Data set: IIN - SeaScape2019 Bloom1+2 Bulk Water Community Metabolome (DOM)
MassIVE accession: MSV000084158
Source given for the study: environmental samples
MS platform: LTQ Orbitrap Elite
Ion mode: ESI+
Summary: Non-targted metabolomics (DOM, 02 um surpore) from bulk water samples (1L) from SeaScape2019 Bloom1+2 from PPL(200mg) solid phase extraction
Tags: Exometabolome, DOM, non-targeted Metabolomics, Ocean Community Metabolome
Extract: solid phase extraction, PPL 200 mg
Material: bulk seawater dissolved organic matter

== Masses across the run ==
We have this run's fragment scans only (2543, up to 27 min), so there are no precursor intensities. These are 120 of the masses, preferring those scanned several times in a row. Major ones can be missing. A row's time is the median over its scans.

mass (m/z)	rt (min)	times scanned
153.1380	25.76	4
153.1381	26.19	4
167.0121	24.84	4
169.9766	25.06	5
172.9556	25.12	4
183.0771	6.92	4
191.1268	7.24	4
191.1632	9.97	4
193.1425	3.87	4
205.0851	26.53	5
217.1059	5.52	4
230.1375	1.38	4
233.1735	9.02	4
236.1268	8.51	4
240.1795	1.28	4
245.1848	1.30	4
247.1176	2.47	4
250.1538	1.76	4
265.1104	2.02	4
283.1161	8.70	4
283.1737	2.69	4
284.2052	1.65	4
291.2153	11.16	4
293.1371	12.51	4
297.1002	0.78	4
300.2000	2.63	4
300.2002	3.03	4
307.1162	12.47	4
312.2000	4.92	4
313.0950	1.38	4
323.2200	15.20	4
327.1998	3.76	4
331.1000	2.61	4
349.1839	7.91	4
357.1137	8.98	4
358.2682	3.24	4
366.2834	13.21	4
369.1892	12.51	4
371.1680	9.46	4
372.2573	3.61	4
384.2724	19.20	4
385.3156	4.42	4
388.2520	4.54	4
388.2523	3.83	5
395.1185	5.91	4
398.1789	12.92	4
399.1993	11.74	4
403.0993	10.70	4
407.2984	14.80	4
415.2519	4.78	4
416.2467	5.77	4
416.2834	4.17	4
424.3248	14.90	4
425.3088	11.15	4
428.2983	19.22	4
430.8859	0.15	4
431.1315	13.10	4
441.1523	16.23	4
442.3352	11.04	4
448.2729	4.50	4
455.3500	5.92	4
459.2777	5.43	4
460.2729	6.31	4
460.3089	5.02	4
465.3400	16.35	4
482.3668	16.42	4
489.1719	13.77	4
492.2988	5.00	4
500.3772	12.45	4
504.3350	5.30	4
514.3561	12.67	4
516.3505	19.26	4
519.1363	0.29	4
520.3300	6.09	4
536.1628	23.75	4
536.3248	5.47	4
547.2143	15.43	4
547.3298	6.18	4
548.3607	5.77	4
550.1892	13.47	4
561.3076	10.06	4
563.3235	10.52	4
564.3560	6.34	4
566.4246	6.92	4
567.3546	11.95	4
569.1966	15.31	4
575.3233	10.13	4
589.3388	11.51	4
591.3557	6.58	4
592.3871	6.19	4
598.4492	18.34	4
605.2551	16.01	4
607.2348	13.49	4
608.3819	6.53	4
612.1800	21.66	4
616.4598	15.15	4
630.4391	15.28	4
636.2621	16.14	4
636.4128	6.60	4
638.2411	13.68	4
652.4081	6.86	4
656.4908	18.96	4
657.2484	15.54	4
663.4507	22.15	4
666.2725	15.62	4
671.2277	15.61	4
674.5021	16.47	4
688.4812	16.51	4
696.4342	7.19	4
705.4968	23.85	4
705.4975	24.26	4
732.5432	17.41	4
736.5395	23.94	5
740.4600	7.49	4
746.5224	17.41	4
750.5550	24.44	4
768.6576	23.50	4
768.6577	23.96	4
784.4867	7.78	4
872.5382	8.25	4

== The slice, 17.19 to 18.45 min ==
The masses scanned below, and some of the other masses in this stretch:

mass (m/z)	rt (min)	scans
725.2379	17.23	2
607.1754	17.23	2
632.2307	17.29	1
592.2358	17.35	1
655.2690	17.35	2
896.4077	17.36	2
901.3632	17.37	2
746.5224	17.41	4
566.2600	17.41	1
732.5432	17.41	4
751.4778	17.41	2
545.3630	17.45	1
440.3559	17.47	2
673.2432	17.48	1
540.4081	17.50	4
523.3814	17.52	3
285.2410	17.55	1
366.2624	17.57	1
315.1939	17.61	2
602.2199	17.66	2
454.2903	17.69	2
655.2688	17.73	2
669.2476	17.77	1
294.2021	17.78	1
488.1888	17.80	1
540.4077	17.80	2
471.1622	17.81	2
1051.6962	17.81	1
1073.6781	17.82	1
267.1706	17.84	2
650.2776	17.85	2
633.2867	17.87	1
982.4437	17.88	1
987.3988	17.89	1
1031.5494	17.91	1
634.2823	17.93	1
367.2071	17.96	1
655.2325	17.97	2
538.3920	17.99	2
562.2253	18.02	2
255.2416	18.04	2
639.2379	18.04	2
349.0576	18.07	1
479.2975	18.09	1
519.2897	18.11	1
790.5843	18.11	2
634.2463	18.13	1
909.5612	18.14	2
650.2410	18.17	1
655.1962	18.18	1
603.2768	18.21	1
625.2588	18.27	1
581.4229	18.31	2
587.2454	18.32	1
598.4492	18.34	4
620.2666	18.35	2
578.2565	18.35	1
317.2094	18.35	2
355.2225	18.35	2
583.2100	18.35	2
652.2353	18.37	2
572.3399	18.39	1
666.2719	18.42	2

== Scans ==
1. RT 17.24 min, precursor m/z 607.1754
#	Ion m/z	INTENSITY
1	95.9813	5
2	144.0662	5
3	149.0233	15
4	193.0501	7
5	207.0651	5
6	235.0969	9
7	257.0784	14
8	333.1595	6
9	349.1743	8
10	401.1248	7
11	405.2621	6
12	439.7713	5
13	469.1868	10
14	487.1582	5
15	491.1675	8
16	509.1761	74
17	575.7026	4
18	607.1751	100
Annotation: Ion C30H32NaO12+, likely [M+Na]+ of C30H32O12; structure open.
Peaks:
  607.1751 C30H32NaO12+ precursor
  509.1761 C26H30NaO9+
  487.1582 C25H27O10+
  257.0784 C13H14NaO4+
  207.0651 C11H11O4+
  149.0233 C8H5O3+

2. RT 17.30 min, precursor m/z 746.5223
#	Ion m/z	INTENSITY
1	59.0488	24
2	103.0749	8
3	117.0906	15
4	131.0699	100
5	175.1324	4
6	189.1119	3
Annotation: Ion C36H76NO14+, likely [M+NH4]+ of C36H72O14; structure open. Likely class: Organooxygen compounds.
Ranked candidates for C36H72O14 [M+NH4]+:
  CC(O)COC(C)COC(C)COC(C)COC(C)COC(C)COC(C)COC(C)COC(C)COC(C)COC(C)COCCC(=O)O: 16%
  not listed: 84%
Peaks:
  175.1324 C9H19O3+
  131.0699 C6H11O3+
  117.0906 C6H13O2+
  103.0749 C5H11O2+
  59.0488 C3H7O+

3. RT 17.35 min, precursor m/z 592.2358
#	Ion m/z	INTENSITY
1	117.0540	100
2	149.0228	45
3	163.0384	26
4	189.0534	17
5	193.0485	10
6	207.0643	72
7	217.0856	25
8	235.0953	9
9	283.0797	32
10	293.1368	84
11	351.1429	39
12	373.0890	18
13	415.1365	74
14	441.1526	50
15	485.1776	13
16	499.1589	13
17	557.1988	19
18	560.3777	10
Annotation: Ion C29H38NO12+, likely [M+NH4]+ of C29H34O12; structure open.
Peaks:
  557.1988 C29H33O11+
  499.1589 C26H27O10+
  441.1526 C24H25O8+
  415.1365 C22H23O8+
  351.1429 C18H23O7+
  293.1368 C16H21O5+
  283.0797 C13H15O7+
  235.0953 C13H15O4+
  217.0856 C13H13O3+
  207.0643 C11H11O4+
  193.0485 C10H9O4+
  189.0534 C11H9O3+
  163.0384 C9H7O3+
  149.0228 C8H5O3+
  117.0540 C5H9O3+

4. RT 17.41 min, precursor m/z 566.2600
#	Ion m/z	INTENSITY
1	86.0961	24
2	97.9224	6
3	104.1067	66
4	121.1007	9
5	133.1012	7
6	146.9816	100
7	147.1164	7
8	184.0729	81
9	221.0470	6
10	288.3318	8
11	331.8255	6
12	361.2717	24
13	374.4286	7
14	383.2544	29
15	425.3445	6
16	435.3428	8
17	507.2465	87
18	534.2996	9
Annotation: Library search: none. No confident formula. Small ions: 147.1164 C11H15+, 133.1012 C10H13+, 121.1007 C9H13+, 104.1067 C5H14NO+, 86.0961 C5H12N+.

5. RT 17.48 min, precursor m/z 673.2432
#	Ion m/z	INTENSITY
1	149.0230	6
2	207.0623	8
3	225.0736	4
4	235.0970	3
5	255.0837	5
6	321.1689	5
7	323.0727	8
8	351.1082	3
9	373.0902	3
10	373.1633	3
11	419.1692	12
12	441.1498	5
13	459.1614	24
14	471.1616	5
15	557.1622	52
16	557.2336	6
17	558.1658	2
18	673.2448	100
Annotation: Ion C32H42NaO14+, likely [M+Na]+ of C32H42O14; structure open.
Peaks:
  673.2448 C32H42NaO14+ precursor
  557.2336 C28H38NaO10+
  557.1622 C26H30NaO12+
  471.1616 C23H28NaO9+
  459.1614 C22H28NaO9+
  441.1498 C22H26NaO8+
  419.1692 C22H27O8+
  373.1633 C21H25O6+
  373.0902 C19H17O8+
  323.0727 C13H16NaO8+
  321.1689 C18H25O5+
  255.0837 C10H16NaO6+
  225.0736 C9H14NaO5+
  207.0623 C9H12NaO4+
  149.0230 C8H5O3+

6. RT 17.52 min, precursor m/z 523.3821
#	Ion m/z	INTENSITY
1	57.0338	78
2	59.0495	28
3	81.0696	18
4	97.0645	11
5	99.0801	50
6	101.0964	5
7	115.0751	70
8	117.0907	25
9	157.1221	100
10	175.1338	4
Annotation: Ion formula C27H55O9+; adduct and structure open.
Peaks:
  157.1221 C9H17O2+
  117.0907 C6H13O2+
  115.0751 C6H11O2+
  101.0964 C6H13O+
  99.0801 C6H11O+
  97.0645 C6H9O+
  81.0696 C6H9+
  59.0495 C3H7O+
  57.0338 C3H5O+

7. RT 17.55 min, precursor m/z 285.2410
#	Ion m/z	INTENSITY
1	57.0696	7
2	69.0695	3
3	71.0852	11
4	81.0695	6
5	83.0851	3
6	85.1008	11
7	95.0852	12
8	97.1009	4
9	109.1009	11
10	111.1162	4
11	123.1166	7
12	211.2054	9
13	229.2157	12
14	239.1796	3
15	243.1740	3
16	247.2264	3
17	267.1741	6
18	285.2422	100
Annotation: Ion formula C17H33O3+; adduct and structure open.
Peaks:
  285.2422 C17H33O3+ precursor
  247.2264 C14H31O3+
  229.2157 C14H29O2+
  211.2054 C14H27O+
  123.1166 C9H15+
  111.1162 C8H15+
  109.1009 C8H13+
  97.1009 C7H13+
  95.0852 C7H11+
  85.1008 C6H13+
  83.0851 C6H11+
  81.0695 C6H9+
  71.0852 C5H11+
  69.0695 C5H9+
  57.0696 C4H9+

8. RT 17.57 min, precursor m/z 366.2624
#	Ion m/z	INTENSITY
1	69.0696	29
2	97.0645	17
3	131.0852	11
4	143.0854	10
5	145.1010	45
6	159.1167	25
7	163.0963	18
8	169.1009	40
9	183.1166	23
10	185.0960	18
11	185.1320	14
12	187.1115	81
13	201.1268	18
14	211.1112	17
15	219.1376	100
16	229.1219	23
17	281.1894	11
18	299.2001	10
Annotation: Ion formula C21H36NO4+; adduct and structure open.
Peaks:
  299.2001 C20H27O2+
  281.1894 C20H25O+
  219.1376 C14H19O2+
  201.1268 C14H17O+
  187.1115 C13H15O+
  185.1320 C14H17+
  185.0960 C13H13O+
  183.1166 C14H15+
  169.1009 C13H13+
  163.0963 C7H15O4+
  159.1167 C12H15+
  145.1010 C11H13+
  143.0854 C11H11+
  131.0852 C10H11+
  97.0645 C6H9O+
  69.0696 C5H9+

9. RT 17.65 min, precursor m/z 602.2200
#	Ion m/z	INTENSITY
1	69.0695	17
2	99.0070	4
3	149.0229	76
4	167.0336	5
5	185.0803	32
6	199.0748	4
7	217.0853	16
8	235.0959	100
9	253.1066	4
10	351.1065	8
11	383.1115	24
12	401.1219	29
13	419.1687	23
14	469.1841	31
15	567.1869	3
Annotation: Ion C30H36NO12+, likely [M+NH4]+ of C30H32O12; structure open. Likely class: Carboxylic acids and derivatives.
Ranked candidates for C30H32O12 [M+NH4]+:
  CC(C)(COC(=O)C=CC(=O)O)COC(=O)c1ccc(C(=O)OCC(C)(C)COC(=O)c2ccc(C(=O)O)cc2)cc1 (in silico): 12%
  not listed: 88%
Peaks:
  469.1841 C26H29O8+
  419.1687 C22H27O8+
  401.1219 C21H21O8+
  383.1115 C21H19O7+
  351.1065 C17H19O8+
  253.1066 C13H17O5+
  235.0959 C13H15O4+
  217.0853 C13H13O3+
  185.0803 C9H13O4+
  167.0336 C8H7O4+
  149.0229 C8H5O3+
  99.0070 C4H3O3+
  69.0695 C5H9+

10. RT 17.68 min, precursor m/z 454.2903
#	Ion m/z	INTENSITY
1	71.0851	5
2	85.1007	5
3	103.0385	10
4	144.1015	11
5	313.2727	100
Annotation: [M+H]+ of LPE 16:0, C21H44NO7P (rule-based lipid annotation). Branching and the place of the chain on the backbone are not determined.
Peaks:
  313.2727 C19H37O3+
  144.1015 C7H14NO2+
  103.0385 C4H7O3+
  85.1007 C6H13+
  71.0851 C5H11+

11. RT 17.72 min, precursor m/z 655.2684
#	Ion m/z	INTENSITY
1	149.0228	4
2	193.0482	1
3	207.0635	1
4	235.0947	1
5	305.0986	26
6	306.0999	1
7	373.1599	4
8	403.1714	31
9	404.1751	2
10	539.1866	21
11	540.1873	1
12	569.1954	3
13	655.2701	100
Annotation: Ion C33H44NaO12+, likely [M+Na]+ of C33H44O12; structure open.
Peaks:
  655.2701 C33H44NaO12+ precursor
  539.1866 C27H32NaO10+
  403.1714 C20H28NaO7+
  373.1599 C19H26NaO6+
  305.0986 C14H18NaO6+
  193.0482 C10H9O4+
  149.0228 C8H5O3+

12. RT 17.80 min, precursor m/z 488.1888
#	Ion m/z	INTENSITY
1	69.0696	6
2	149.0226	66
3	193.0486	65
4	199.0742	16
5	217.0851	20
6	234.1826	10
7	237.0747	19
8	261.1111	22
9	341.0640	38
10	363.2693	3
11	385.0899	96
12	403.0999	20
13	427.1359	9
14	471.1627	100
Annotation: Ion C25H30NO9+, likely [M+NH4]+ of C25H26O9; structure open.
Peaks:
  471.1627 C25H27O9+
  403.0999 C20H19O9+
  385.0899 C20H17O8+
  341.0640 C18H13O7+
  261.1111 C15H17O4+
  237.0747 C12H13O5+
  217.0851 C13H13O3+
  199.0742 C13H11O2+
  193.0486 C10H9O4+
  149.0226 C8H5O3+
  69.0696 C5H9+

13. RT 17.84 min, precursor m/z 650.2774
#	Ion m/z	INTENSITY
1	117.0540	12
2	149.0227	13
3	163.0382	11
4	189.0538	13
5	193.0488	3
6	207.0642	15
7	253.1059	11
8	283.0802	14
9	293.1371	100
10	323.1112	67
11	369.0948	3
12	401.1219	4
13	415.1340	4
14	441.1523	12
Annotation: Ion C32H44NO13+, likely [M+NH4]+ of C32H40O13; structure open. A better scan would help confirm this.
Peaks:
  441.1523 C24H25O8+
  323.1112 C16H19O7+
  293.1371 C16H21O5+
  283.0802 C13H15O7+
  253.1059 C13H17O5+
  207.0642 C11H11O4+
  189.0538 C11H9O3+
  163.0382 C9H7O3+
  149.0227 C8H5O3+
  117.0540 C5H9O3+

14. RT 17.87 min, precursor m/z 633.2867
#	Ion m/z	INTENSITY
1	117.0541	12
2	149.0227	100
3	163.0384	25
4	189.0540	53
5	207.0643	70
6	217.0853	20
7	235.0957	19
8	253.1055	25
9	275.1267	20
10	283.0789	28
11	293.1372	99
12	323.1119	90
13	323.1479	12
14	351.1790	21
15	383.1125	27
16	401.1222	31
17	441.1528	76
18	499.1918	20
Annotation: Ion C33H45O12+, likely [M+H]+ of C33H44O12; structure open.
Peaks:
  441.1528 C24H25O8+
  401.1222 C21H21O8+
  383.1125 C21H19O7+
  351.1790 C19H27O6+
  323.1479 C17H23O6+
  323.1119 C16H19O7+
  293.1372 C16H21O5+
  275.1267 C16H19O4+
  253.1055 C13H17O5+
  235.0957 C13H15O4+
  217.0853 C13H13O3+
  207.0643 C11H11O4+
  189.0540 C11H9O3+
  163.0384 C9H7O3+
  149.0227 C8H5O3+
  117.0541 C5H9O3+

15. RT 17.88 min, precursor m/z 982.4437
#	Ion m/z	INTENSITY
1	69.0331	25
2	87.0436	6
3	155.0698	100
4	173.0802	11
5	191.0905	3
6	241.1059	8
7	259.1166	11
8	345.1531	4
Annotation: Ion C44H72NO23+, likely [M+NH4]+ of C44H68O23; structure open.
Ranked candidates for C44H68O23 [M+NH4]+:
  CC(O)CC(=O)OC(C)CC(=O)OC(C)CC(=O)OC(C)CC(=O)OC(C)CC(=O)OC(C)CC(=O)OC(C)CC(=O)OC(C)CC(=O)OC(C)CC(=O)OC(C)CC(=O)OC(C)CC(=O)O (in silico): 19%
  not listed: 81%
Peaks:
  259.1166 C12H19O6+
  241.1059 C12H17O5+
  173.0802 C8H13O4+
  155.0698 C8H11O3+
  87.0436 C4H7O2+
  69.0331 C4H5O+

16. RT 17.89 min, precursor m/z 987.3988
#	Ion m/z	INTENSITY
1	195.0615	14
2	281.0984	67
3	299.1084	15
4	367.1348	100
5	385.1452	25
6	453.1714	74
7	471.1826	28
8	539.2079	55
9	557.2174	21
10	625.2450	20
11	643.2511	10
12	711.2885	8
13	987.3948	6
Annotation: Comes out with scan 15, and the two masses fit one molecule, C44H68O23, as [M+NH4]+ there and [M+Na]+ here. The ion is then C44H68NaO23+.
Ranked candidates for C44H68O23 [M+Na]+:
  CC(O)CC(=O)OC(C)CC(=O)OC(C)CC(=O)OC(C)CC(=O)OC(C)CC(=O)OC(C)CC(=O)OC(C)CC(=O)OC(C)CC(=O)OC(C)CC(=O)OC(C)CC(=O)OC(C)CC(=O)O (in silico): 22%
  not listed: 78%
Peaks:
  987.3948 C44H68NaO23+ precursor
  625.2450 C28H42NaO14+
  557.2174 C24H38NaO13+
  471.1826 C20H32NaO11+
  453.1714 C20H30NaO10+
  385.1452 C16H26NaO9+
  367.1348 C16H24NaO8+
  299.1084 C12H20NaO7+
  281.0984 C12H18NaO6+
  195.0615 C8H12NaO4+

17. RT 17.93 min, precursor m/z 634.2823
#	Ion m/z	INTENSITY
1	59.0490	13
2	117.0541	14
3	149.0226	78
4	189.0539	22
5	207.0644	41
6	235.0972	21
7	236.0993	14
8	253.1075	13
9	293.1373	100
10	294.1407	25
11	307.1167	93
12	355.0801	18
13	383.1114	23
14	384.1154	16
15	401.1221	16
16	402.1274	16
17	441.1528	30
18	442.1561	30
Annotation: Ion C32H44NO12+, likely [M+NH4]+ of C32H40O12; structure open.
Peaks:
  441.1528 C24H25O8+
  401.1221 C21H21O8+
  383.1114 C21H19O7+
  355.0801 C19H15O7+
  307.1167 C16H19O6+
  293.1373 C16H21O5+
  207.0644 C11H11O4+
  189.0539 C11H9O3+
  149.0226 C8H5O3+
  117.0541 C5H9O3+
  59.0490 C3H7O+

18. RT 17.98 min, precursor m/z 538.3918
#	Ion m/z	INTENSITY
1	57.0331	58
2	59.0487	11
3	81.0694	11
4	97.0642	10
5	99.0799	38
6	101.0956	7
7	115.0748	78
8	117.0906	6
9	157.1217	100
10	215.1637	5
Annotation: Ion C27H56NO9+, likely [M+NH4]+ of C27H52O9; structure open. Likely class: Organooxygen compounds.
Peaks:
  215.1637 C12H23O3+
  157.1217 C9H17O2+
  117.0906 C6H13O2+
  115.0748 C6H11O2+
  101.0956 C6H13O+
  99.0799 C6H11O+
  97.0642 C6H9O+
  81.0694 C6H9+
  59.0487 C3H7O+
  57.0331 C3H5O+

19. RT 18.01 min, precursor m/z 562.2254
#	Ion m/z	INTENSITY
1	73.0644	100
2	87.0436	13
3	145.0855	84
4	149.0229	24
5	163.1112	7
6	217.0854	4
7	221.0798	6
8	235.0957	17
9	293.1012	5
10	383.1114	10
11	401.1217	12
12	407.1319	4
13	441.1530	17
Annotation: Ion C28H36NO11+, likely [M+NH4]+ of C28H32O11; structure open.
Peaks:
  441.1530 C24H25O8+
  407.1319 C20H23O9+
  401.1217 C21H21O8+
  383.1114 C21H19O7+
  293.1012 C15H17O6+
  235.0957 C13H15O4+
  221.0798 C12H13O4+
  217.0854 C13H13O3+
  163.1112 C11H15O+
  149.0229 C8H5O3+
  145.0855 C7H13O3+
  87.0436 C4H7O2+
  73.0644 C4H9O+

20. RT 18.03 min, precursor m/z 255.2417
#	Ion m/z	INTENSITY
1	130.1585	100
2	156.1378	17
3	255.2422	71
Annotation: Ion C15H31N2O+, likely [M+H]+ of C15H30N2O; structure open. Likely class: Organic carbonic acids and derivatives.
Ranked candidates for C15H30N2O [M+H]+:
  1,1-dibutyl-3-cyclohexylurea, CCCCN(CCCC)C(=O)NC1CCCCC1: 32%
  3-cyclohexyl-1,1-bis(2-methylpropyl)urea, CC(C)CN(CC(C)C)C(=O)NC1CCCCC1: 17%
  not listed: 51%
Peaks:
  255.2422 C15H31N2O+ precursor
  156.1378 C9H18NO+
  130.1585 C8H20N+

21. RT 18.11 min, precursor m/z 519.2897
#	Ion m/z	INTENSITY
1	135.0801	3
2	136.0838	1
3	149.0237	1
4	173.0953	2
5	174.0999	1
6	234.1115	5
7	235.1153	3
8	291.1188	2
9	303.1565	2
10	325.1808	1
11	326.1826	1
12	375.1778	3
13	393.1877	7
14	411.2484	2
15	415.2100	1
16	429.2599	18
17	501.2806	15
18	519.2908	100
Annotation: Ion C27H44NaO8+, likely [M+Na]+ of C27H44O8; structure open.
Peaks:
  519.2908 C27H44NaO8+ precursor
  501.2806 C27H42NaO7+
  429.2599 C24H38NaO5+
  411.2484 C24H36NaO4+
  393.1877 C19H30NaO7+
  375.1778 C19H28NaO6+
  303.1565 C16H24NaO4+
  291.1188 C14H20NaO5+
  173.0953 C12H13O+
  149.0237 C8H5O3+
  135.0801 C9H11O+

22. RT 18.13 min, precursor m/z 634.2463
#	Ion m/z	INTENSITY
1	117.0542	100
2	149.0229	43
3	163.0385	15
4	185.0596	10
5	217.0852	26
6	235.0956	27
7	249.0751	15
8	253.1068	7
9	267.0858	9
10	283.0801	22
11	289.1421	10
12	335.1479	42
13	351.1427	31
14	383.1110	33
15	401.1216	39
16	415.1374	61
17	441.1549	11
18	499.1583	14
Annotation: Ion C31H40NO13+, likely [M+NH4]+ of C31H36O13; structure open.
Peaks:
  499.1583 C26H27O10+
  415.1374 C22H23O8+
  401.1216 C21H21O8+
  383.1110 C21H19O7+
  351.1427 C18H23O7+
  335.1479 C18H23O6+
  289.1421 C17H21O4+
  283.0801 C13H15O7+
  267.0858 C13H15O6+
  253.1068 C13H17O5+
  249.0751 C13H13O5+
  235.0956 C13H15O4+
  217.0852 C13H13O3+
  185.0596 C12H9O2+
  163.0385 C9H7O3+
  149.0229 C8H5O3+
  117.0542 C5H9O3+

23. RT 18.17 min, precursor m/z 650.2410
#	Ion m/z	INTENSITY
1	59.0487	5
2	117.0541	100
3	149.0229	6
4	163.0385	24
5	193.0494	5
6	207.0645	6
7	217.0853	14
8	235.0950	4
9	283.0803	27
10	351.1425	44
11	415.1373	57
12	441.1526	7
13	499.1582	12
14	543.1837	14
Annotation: Ion C31H40NO14+, likely [M+NH4]+ of C31H36O14; structure open.
Peaks:
  543.1837 C28H31O11+
  499.1582 C26H27O10+
  441.1526 C24H25O8+
  415.1373 C22H23O8+
  351.1425 C18H23O7+
  283.0803 C13H15O7+
  217.0853 C13H13O3+
  207.0645 C11H11O4+
  193.0494 C10H9O4+
  163.0385 C9H7O3+
  149.0229 C8H5O3+
  117.0541 C5H9O3+
  59.0487 C3H7O+

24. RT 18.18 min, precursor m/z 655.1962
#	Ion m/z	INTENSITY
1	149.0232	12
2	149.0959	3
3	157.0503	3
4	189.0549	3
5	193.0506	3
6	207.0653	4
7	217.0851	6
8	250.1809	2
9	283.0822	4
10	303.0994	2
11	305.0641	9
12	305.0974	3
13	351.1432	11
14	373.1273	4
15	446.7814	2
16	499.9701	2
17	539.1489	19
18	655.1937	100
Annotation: Comes out with scan 23, and the two masses fit one molecule, C31H36O14, as [M+NH4]+ there and [M+Na]+ here. From this scan alone: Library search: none. Formula candidates: C29H31N6O12+, score 0.10. Small ions: 157.0503 C8H5N4+, 149.0959 C10H13O+.

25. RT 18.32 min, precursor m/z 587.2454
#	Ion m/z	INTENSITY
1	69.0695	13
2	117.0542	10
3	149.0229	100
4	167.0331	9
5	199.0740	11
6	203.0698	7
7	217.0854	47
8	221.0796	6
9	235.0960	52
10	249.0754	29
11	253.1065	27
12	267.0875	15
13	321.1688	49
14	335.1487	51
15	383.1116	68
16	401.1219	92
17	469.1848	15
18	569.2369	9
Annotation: Tentative composition C31H39O11+.
Peaks:
  569.2369 C31H37O10+
  469.1848 C26H29O8+
  401.1219 C21H21O8+
  383.1116 C21H19O7+
  335.1487 C18H23O6+
  321.1688 C18H25O5+
  253.1065 C13H17O5+
  249.0754 C13H13O5+
  235.0960 C13H15O4+
  221.0796 C12H13O4+
  217.0854 C13H13O3+
  203.0698 C12H11O3+
  199.0740 C13H11O2+
  167.0331 C8H7O4+
  149.0229 C8H5O3+
  117.0542 C5H9O3+
  69.0695 C5H9+

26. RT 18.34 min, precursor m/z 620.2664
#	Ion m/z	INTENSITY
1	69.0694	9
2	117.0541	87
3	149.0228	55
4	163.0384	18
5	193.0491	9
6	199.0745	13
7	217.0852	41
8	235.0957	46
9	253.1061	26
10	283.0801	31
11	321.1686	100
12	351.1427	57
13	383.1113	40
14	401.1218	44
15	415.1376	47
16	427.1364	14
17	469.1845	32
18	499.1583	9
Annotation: Ion C31H42NO12+, likely [M+NH4]+ of C31H38O12; structure open.
Peaks:
  469.1845 C26H29O8+
  427.1364 C23H23O8+
  415.1376 C22H23O8+
  401.1218 C21H21O8+
  383.1113 C21H19O7+
  351.1427 C18H23O7+
  321.1686 C18H25O5+
  283.0801 C13H15O7+
  253.1061 C13H17O5+
  235.0957 C13H15O4+
  217.0852 C13H13O3+
  199.0745 C13H11O2+
  193.0491 C10H9O4+
  163.0384 C9H7O3+
  149.0228 C8H5O3+
  117.0541 C5H9O3+
  69.0694 C5H9+

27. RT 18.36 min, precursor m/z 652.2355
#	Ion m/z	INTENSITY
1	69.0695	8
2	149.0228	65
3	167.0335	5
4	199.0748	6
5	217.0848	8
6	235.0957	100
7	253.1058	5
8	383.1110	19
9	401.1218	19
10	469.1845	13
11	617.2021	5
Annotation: Ion C34H38NO12+, likely [M+NH4]+ of C34H34O12; structure open. Likely class: Carboxylic acids and derivatives.
Peaks:
  469.1845 C26H29O8+
  401.1218 C21H21O8+
  383.1110 C21H19O7+
  253.1058 C13H17O5+
  235.0957 C13H15O4+
  217.0848 C13H13O3+
  199.0748 C13H11O2+
  167.0335 C8H7O4+
  149.0228 C8H5O3+
  69.0695 C5H9+

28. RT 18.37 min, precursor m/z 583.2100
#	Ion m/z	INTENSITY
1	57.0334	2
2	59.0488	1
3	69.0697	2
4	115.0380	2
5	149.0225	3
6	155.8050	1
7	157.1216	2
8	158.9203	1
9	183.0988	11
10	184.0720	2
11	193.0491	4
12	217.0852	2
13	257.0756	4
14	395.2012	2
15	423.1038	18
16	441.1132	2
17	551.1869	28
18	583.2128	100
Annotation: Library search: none. No confident formula. Small ions: 157.1216 C9H17O2+, 149.0225 C8H5O3+, 69.0697 C5H9+, 57.0334 C3H5O+.

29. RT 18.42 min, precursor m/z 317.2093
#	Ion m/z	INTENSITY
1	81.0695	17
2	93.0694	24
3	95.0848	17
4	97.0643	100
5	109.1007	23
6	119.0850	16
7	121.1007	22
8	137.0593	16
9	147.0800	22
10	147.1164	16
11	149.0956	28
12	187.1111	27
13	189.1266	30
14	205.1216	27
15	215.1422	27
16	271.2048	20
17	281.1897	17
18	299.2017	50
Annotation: Ion formula C20H29O3+; adduct and structure open.
Peaks:
  281.1897 C20H25O+
  271.2048 C19H27O+
  215.1422 C15H19O+
  205.1216 C13H17O2+
  189.1266 C13H17O+
  187.1111 C13H15O+
  149.0956 C10H13O+
  147.1164 C11H15+
  147.0800 C10H11O+
  137.0593 C8H9O2+
  121.1007 C9H13+
  119.0850 C9H11+
  109.1007 C8H13+
  97.0643 C6H9O+
  95.0848 C7H11+
  93.0694 C7H9+
  81.0695 C6H9+

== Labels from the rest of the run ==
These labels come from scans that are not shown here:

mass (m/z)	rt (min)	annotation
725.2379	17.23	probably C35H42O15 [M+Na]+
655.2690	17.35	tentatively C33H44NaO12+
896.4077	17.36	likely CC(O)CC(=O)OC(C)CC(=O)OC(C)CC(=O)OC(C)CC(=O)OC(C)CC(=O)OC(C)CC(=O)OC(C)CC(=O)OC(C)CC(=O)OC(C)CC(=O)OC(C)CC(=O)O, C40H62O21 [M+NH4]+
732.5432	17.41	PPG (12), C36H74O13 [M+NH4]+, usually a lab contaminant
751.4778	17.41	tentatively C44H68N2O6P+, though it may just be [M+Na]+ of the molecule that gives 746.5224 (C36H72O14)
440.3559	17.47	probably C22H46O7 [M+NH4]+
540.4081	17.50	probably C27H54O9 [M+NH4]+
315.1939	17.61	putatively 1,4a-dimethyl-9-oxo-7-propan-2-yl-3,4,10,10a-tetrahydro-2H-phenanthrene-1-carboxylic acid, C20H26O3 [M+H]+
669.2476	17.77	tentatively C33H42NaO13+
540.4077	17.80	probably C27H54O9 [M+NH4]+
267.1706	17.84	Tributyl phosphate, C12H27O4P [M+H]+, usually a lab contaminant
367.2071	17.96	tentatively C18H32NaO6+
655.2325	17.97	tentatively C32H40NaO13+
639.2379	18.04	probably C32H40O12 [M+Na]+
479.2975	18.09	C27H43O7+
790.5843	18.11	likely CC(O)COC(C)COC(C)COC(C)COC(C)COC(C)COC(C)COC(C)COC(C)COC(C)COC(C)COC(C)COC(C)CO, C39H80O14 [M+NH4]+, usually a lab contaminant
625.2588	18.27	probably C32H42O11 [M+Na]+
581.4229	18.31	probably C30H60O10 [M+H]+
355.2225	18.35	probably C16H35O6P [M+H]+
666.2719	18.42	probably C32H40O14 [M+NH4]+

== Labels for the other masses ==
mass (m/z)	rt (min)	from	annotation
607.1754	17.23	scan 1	probably C30H32O12 [M+Na]+
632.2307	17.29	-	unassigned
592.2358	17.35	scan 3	probably C29H34O12 [M+NH4]+
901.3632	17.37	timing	probably [M+Na]+ of the molecule that gives 896.4077 (C40H62O21)
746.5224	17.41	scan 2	probably C36H72O14 [M+NH4]+
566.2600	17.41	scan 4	unassigned
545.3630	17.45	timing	probably [M+Na]+ of the molecule that gives 540.4081 (C27H54O9)
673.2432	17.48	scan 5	probably C32H42O14 [M+Na]+
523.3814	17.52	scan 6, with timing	probably [M+H]+ of the molecule that gives 540.4081 (C27H54O9)
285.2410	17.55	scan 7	C17H33O3+
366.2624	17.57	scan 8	C21H36NO4+
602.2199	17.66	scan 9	probably C30H32O12 [M+NH4]+
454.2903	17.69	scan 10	LPE 16:0, C21H44NO7P [M+H]+
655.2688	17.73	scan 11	probably C33H44O12 [M+Na]+
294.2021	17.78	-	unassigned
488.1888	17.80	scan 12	probably C25H26O9 [M+NH4]+
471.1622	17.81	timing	probably [M+H]+ of the molecule that gives 488.1888 (C25H26O9)
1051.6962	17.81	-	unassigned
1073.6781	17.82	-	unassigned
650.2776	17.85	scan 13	probably C32H40O13 [M+NH4]+
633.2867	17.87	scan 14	probably C33H44O12 [M+H]+
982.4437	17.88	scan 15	probably C44H68O23 [M+NH4]+
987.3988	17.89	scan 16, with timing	probably [M+Na]+ of the molecule that gives 982.4437 (C44H68O23)
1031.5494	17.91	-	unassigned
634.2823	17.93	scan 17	probably C32H40O12 [M+NH4]+
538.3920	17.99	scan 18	probably C27H52O9 [M+NH4]+
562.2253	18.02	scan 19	probably C28H32O11 [M+NH4]+
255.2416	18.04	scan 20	probably C15H30N2O [M+H]+
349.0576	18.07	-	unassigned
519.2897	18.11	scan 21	probably C27H44O8 [M+Na]+
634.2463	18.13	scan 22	probably C31H36O13 [M+NH4]+
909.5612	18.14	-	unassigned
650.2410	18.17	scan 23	probably C31H36O14 [M+NH4]+
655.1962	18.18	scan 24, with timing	probably [M+Na]+ of the molecule that gives 650.2410 (C31H36O14)
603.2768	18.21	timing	probably [M+H]+ of the molecule that gives 625.2588 (C32H42O11)
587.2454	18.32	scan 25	tentatively C31H39O11+
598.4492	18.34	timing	probably [M+NH4]+ of the molecule that gives 581.4229 (C30H60O10)
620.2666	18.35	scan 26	probably C31H38O12 [M+NH4]+
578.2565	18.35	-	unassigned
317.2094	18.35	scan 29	C20H29O3+
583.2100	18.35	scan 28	unassigned
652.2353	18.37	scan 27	probably C34H34O12 [M+NH4]+
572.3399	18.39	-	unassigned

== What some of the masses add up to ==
- At 17.36 min, 2 masses probably come from one molecule, likely CC(O)CC(=O)OC(C)CC(=O)OC(C)CC(=O)OC(C)CC(=O)OC(C)CC(=O)OC(C)CC(=O)OC(C)CC(=O)OC(C)CC(=O)OC(C)CC(=O)OC(C)CC(=O)O (C40H62O21): 896.4077 [M+NH4]+ and 901.3632 [M+Na]+.
- At 17.50 min, 3 masses probably come from one molecule, C27H54O9: 540.4081 [M+NH4]+, 523.3814 [M+H]+ and 545.3630 [M+Na]+.
- At 17.80 min, 2 masses probably come from one molecule, C25H26O9: 488.1888 [M+NH4]+ and 471.1622 [M+H]+.
- At 17.88 min, 2 masses probably come from one molecule, C44H68O23: 982.4437 [M+NH4]+ and 987.3988 [M+Na]+.
- At 18.17 min, 2 masses probably come from one molecule, C31H36O14: 650.2410 [M+NH4]+ and 655.1962 [M+Na]+.
- At 18.27 min, 2 masses probably come from one molecule, C32H42O11: 625.2588 [M+Na]+ and 603.2768 [M+H]+.
- At 18.31 min, 2 masses probably come from one molecule, C30H60O10: 581.4229 [M+H]+ and 598.4492 [M+NH4]+.